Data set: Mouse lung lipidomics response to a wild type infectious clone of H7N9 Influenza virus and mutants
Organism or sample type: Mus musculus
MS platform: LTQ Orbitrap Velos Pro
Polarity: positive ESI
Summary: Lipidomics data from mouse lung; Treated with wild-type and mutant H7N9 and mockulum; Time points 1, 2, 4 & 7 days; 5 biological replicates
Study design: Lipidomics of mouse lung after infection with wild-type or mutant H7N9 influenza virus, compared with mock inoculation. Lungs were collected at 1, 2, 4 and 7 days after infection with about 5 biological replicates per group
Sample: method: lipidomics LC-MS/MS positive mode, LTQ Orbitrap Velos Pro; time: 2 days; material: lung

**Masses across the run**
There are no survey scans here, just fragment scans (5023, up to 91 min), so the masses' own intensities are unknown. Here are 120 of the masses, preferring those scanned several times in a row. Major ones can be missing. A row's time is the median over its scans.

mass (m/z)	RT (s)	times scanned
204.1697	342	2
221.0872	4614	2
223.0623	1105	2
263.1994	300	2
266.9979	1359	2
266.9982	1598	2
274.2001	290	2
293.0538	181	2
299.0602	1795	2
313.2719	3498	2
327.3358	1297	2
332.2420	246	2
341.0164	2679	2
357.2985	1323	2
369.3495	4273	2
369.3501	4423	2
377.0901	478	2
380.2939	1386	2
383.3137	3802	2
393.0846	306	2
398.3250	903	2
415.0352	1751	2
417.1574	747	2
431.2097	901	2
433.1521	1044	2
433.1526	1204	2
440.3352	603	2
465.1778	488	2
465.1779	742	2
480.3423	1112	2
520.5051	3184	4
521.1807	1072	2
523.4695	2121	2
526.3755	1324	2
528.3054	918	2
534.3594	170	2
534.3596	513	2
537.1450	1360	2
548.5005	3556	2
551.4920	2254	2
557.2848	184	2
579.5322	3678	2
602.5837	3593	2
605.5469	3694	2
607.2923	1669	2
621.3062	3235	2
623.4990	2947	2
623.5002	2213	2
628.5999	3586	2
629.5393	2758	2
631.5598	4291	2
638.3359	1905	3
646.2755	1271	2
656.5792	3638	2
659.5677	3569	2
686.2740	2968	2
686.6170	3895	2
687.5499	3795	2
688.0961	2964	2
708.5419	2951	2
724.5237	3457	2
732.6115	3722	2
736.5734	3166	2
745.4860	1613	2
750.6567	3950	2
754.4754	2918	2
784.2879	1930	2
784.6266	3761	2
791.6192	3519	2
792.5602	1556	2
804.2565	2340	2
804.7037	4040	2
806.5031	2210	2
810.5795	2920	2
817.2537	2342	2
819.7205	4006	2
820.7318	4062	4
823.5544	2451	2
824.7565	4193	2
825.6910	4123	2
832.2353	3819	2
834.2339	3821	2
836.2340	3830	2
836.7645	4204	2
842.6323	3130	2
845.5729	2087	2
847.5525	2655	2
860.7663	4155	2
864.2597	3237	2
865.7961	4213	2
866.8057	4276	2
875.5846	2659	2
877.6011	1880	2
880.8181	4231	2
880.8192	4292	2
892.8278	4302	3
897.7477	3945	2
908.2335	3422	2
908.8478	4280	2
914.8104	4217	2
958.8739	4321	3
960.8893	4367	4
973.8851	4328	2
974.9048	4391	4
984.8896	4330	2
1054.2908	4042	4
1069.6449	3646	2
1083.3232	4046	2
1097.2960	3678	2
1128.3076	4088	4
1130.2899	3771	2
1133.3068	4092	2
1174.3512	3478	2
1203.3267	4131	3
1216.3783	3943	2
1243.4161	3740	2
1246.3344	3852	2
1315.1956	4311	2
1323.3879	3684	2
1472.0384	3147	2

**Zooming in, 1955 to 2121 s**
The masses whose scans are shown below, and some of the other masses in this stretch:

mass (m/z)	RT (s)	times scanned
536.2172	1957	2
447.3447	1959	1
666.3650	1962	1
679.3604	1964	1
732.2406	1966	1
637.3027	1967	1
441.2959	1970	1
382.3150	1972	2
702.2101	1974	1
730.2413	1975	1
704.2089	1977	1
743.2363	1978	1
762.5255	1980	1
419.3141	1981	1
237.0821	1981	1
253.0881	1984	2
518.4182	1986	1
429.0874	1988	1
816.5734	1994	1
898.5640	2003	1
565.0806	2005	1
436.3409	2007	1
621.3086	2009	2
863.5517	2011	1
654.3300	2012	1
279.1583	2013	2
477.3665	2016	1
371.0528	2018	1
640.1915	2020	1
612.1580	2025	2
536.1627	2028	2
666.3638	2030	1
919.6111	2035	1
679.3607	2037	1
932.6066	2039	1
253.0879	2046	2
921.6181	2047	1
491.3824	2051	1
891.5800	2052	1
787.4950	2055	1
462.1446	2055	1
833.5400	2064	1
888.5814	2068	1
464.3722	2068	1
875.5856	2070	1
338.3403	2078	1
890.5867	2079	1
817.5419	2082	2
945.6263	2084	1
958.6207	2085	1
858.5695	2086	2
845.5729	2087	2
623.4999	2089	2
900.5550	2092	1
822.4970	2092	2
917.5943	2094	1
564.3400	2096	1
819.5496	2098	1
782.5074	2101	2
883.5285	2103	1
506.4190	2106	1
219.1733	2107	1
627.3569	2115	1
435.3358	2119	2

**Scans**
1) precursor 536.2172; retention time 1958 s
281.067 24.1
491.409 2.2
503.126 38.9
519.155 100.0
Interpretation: Likely siloxane background ion. This scan alone may not settle the call.

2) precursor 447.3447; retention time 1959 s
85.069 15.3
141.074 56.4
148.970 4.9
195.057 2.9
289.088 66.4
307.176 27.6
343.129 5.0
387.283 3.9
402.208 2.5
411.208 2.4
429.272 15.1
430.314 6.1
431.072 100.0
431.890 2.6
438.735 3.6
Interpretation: Best ion formula, uncertain: C28H47O4+. This scan alone may not settle the call. Much of the strong signal is not assigned to this ion.

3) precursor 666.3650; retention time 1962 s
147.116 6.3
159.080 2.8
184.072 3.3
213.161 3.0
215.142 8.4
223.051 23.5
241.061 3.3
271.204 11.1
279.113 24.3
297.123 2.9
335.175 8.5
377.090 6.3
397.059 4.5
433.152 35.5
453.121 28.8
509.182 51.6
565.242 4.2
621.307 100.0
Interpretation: Losses from the precursor: C2H7N to 621.307. By mass alone: 147.116 C11H15+. No formula scored well. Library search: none.

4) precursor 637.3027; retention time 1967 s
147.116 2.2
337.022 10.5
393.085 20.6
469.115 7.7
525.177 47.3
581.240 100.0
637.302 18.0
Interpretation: Losses from the precursor: C4H8 to 581.240. Formula candidates: C28H46N4NaO11+ 0.09. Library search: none.

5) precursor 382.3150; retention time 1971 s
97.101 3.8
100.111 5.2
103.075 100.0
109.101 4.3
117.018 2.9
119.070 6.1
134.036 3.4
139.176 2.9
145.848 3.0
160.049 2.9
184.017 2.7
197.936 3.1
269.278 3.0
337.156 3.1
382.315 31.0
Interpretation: By mass alone: 119.070 C5H11O3+, 103.075 C5H11O2+, 100.111 C6H14N+. No formula scored well. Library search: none.

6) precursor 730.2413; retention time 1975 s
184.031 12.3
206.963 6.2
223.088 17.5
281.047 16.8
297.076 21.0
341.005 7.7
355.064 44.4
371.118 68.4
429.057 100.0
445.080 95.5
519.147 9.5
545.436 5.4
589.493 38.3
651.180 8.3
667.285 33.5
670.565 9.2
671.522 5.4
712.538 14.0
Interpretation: Formula candidates: C25H50NO19P2+ 0.09. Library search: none.

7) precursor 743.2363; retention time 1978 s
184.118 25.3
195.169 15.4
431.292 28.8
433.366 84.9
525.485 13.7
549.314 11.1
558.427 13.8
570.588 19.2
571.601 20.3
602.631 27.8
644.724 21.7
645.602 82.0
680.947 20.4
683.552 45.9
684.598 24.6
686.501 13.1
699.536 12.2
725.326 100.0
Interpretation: Best ion formula, uncertain: C33H43O19+. Much of the strong signal is not assigned to this ion.

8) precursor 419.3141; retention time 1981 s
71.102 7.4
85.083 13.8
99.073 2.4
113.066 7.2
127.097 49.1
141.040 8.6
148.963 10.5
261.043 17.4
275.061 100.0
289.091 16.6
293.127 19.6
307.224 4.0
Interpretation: Best ion formula, uncertain: C26H43O4+. This scan alone may not settle the call. Much of the strong signal is not assigned to this ion.

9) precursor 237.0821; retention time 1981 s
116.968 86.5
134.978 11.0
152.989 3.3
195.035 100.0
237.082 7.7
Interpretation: Likely inorganic or metal-containing ion.

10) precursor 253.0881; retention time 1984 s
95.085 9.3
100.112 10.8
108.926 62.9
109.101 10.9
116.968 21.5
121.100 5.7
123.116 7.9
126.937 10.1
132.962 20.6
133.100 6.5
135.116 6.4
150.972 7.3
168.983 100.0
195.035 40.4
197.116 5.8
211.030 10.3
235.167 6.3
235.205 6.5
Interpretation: By mass alone: 135.116 C10H15+, 133.100 C10H13+, 121.100 C9H13+, 109.101 C8H13+, 95.085 C7H11+. No formula scored well. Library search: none.

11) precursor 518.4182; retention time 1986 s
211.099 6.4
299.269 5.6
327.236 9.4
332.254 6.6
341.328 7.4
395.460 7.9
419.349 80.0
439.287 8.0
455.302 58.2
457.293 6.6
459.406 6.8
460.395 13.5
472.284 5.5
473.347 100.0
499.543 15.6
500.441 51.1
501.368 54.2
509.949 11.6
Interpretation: Best ion formula, uncertain: C32H56NO4+.

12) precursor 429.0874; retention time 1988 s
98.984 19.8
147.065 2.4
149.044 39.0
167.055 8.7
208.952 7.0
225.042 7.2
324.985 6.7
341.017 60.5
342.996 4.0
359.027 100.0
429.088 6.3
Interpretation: Likely siloxane background ion.

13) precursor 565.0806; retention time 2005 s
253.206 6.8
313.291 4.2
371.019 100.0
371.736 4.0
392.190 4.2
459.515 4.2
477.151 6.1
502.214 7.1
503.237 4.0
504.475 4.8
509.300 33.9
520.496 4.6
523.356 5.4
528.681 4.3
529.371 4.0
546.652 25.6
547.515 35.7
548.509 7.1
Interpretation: Best ion formula, uncertain: C16H27N2O16P2+.

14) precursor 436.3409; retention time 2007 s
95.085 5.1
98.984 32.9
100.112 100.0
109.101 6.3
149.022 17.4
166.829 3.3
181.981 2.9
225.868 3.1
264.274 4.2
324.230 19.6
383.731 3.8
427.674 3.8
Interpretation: By mass alone: 109.101 C8H13+, 100.112 C6H14N+, 95.085 C7H11+. No formula scored well. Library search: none.

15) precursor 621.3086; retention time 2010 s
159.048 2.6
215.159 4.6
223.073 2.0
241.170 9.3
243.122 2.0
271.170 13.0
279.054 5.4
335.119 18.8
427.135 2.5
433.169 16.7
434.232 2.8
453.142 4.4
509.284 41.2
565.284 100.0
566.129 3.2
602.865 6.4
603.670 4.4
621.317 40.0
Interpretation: Likely formula C33H50O7P2 ([M+H]+, ion C33H51O7P2+). This scan alone may not settle the call.
Ranked candidates for C33H50O7P2 [M+H]+: CC(C)(C)c1ccc(OP2OCC3(CO2)COP(=O)(Oc2ccc(C(C)(C)C)cc2C(C)(C)C)OC3)c(C(C)(C)C)c1 29% | CC(C)(C)c1ccc(OP2(=O)OCC3(CO2)COP(=O)(c2ccc(C(C)(C)C)cc2C(C)(C)C)OC3)c(C(C)(C)C)c1 (in silico) 3% | none of these 68%
Peak formulas, by exact mass: 279.054: C10H17O5P2+ | 433.169: C23H31O4P2+ | 565.284: C30H47O6P2+ (C3H4O lost)

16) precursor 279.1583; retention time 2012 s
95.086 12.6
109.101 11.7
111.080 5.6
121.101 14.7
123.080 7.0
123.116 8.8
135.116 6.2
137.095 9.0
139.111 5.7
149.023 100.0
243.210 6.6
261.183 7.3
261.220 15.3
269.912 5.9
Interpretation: Likely formula C16H22O4 ([M+H]+, ion C16H23O4+).
Peak formulas, by exact mass: 95.086: C7H11+ | 109.101: C8H13+ | 111.080: C7H11O+ | 121.101: C9H13+ | 123.080: C8H11O+ | 123.116: C9H15+ | 135.116: C10H15+ | 137.095: C9H13O+ | 139.111: C9H15O+ | 149.023: C8H5O3+

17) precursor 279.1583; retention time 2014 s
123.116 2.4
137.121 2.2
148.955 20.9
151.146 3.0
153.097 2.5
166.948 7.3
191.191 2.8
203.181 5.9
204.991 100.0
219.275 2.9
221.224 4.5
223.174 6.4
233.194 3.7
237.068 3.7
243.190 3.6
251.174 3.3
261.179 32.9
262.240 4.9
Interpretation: Ion formula C16H23O4+; adduct and structure open. This scan alone may not settle the call. Much of the strong signal is not assigned to this ion.

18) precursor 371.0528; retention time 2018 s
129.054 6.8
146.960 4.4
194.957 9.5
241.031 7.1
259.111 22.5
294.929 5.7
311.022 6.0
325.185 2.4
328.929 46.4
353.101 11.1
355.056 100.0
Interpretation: Likely metal adduct ion. This scan alone may not settle the call.

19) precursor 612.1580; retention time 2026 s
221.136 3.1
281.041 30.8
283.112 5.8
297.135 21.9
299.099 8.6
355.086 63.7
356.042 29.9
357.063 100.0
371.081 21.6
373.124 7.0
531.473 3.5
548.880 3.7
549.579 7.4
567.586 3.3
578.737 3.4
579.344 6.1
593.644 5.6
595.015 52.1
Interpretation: Likely siloxane background ion. This scan alone may not settle the call.

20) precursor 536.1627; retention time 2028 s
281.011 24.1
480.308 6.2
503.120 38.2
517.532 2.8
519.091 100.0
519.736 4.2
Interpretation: Likely siloxane background ion. This scan alone may not settle the call.

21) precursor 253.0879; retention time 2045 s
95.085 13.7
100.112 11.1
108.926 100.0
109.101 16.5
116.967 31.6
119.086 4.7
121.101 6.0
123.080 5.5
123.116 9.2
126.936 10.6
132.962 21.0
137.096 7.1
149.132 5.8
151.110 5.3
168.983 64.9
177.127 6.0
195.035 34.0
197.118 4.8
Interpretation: By mass alone: 149.132 C11H17+, 137.096 C9H13O+, 123.116 C9H15+, 121.101 C9H13+, 109.101 C8H13+, 95.085 C7H11+. No formula scored well. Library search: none.

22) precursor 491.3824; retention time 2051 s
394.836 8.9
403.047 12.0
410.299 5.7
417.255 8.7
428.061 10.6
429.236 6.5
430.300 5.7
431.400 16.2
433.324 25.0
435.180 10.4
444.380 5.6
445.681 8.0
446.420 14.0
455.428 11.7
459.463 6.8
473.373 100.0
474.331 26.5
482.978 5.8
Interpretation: Best ion formula, uncertain: C29H51N2O4+.
Peak formulas, by exact mass: 473.373: C29H49N2O3+ (H2O lost)

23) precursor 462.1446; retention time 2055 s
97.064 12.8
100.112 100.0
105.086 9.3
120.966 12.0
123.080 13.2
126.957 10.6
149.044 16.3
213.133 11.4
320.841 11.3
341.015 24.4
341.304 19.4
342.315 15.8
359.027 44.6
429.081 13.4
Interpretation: Likely siloxane background ion.

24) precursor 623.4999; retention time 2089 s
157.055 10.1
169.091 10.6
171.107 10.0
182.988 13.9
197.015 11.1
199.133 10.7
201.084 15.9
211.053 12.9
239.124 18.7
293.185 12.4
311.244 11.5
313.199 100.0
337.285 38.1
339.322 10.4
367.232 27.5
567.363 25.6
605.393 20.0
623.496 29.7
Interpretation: Ion formula C41H67O4+; adduct and structure open. This scan alone may not settle the call. Much of the strong signal is not assigned to this ion.

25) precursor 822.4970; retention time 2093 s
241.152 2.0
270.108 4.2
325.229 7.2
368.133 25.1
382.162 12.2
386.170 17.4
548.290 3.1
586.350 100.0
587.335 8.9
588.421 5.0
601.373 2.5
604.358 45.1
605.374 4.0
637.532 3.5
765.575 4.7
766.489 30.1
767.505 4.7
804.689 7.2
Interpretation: Likely formula C48H69N3O7 ([M+Na]+, ion C48H69N3NaO7+). This scan alone may not settle the call.
Ranked candidates for C48H69N3O7 [M+Na]+: CC(C)(C)c1cc(Cn2c(=O)n(Cc3cc(C(C)(C)C)c(O)c(C(C)(C)C)c3)c(=O)n(Cc3cc(C(C)(C)C)c(O)c(C(C)(C)CO)c3)c2=O)cc(C(C)(C)C)c1O (in silico) 5% | CC(C)(C)c1cc(Cn2c(=O)n(Cc3cc(C(C)(C)C)c(O)c(C(C)(C)C)c3)c(=O)n(C(O)c3cc(C(C)(C)C)c(O)c(C(C)(C)C)c3)c2=O)cc(C(C)(C)C)c1O (in silico) 3% | CC(C)(C)c1cc(Cn2c(=O)n(Cc3cc(C(C)(C)C)c(O)c(C(C)(C)C)c3)c(=O)n(Cc3cc(C(C)(C)C)c(O)c(C(C)(C)C)c3O)c2=O)cc(C(C)(C)C)c1O (in silico) 3% | none of these 89%
Peak formulas, by exact mass: 368.133: C18H21N2NaO5+• | 382.162: C20H25NNaO5+

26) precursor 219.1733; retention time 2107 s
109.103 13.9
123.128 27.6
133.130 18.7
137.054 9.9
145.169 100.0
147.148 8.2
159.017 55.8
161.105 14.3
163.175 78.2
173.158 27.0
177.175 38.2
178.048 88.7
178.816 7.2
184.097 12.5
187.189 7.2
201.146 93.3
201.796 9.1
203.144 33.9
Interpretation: No formula scored well. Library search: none.

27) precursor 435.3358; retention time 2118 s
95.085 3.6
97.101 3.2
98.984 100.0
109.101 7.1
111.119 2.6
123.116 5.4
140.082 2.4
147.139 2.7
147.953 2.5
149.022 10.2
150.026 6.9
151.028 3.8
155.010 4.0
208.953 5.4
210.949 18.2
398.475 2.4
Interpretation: By mass alone: 123.116 C9H15+, 109.101 C8H13+. No formula scored well. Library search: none.

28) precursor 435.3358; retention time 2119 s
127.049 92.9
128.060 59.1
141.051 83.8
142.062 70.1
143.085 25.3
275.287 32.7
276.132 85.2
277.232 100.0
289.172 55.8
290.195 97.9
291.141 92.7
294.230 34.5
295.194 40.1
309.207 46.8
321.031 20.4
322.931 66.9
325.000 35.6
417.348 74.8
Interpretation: By mass alone: 143.085 C11H11+, 127.049 C5H7N2O2+. No formula scored well. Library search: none.

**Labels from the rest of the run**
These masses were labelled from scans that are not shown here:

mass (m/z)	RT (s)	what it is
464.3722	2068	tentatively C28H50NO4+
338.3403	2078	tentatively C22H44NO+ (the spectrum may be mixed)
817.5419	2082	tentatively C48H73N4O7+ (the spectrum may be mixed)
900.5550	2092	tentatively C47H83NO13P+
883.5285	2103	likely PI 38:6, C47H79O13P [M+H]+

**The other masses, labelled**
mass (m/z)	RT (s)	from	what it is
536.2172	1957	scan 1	probably a siloxane background ion
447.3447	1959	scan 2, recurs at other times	tentatively C28H47O4+ (the spectrum may be mixed) (perhaps background, or a peak's tail)
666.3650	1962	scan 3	unassigned
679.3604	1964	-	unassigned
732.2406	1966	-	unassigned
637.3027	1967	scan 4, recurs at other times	unassigned (perhaps background, or a peak's tail)
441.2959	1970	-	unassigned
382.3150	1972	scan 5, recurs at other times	unassigned (perhaps background, or a peak's tail)
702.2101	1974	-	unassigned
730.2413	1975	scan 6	unassigned
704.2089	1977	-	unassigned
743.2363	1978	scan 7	tentatively C33H43O19+ (the spectrum may be mixed)
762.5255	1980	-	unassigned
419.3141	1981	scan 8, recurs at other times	tentatively C26H43O4+ (the spectrum may be mixed) (perhaps background, or a peak's tail)
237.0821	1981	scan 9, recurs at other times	probably an inorganic or metal-containing ion (perhaps background, or a peak's tail)
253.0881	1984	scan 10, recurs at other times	unassigned (perhaps background, or a peak's tail)
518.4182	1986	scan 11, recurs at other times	tentatively C32H56NO4+ (perhaps background, or a peak's tail)
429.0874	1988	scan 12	probably a siloxane background ion
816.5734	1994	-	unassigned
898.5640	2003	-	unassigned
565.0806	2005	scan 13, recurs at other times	tentatively C16H27N2O16P2+ (perhaps background, or a peak's tail)
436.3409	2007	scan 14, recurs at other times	unassigned (perhaps background, or a peak's tail)
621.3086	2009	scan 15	probably C33H50O7P2 [M+H]+
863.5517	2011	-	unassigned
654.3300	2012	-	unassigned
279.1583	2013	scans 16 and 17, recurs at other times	probably C16H22O4 [M+H]+ (perhaps background, or a peak's tail)
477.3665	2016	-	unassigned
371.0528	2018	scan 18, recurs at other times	probably a metal adduct ion (perhaps background, or a peak's tail)
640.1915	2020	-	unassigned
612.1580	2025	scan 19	probably a siloxane background ion
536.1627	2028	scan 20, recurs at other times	probably a siloxane background ion (perhaps background, or a peak's tail)
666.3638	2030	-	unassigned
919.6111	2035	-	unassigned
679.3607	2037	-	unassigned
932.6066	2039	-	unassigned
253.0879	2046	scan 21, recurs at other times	unassigned (perhaps background, or a peak's tail)
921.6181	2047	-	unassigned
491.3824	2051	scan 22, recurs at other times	tentatively C29H51N2O4+ (perhaps background, or a peak's tail)
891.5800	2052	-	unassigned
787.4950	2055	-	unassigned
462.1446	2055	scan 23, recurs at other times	probably a siloxane background ion (perhaps background, or a peak's tail)
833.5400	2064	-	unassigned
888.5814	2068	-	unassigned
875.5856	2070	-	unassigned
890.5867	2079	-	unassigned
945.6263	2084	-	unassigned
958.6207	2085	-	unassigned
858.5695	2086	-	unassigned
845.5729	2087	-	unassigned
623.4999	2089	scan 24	probably C41H67O4+ (the spectrum may be mixed)
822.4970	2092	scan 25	probably C48H69N3O7 [M+Na]+
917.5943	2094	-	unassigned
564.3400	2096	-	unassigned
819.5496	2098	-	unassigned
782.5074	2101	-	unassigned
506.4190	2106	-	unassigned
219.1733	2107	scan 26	unassigned
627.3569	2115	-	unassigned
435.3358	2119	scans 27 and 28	unassigned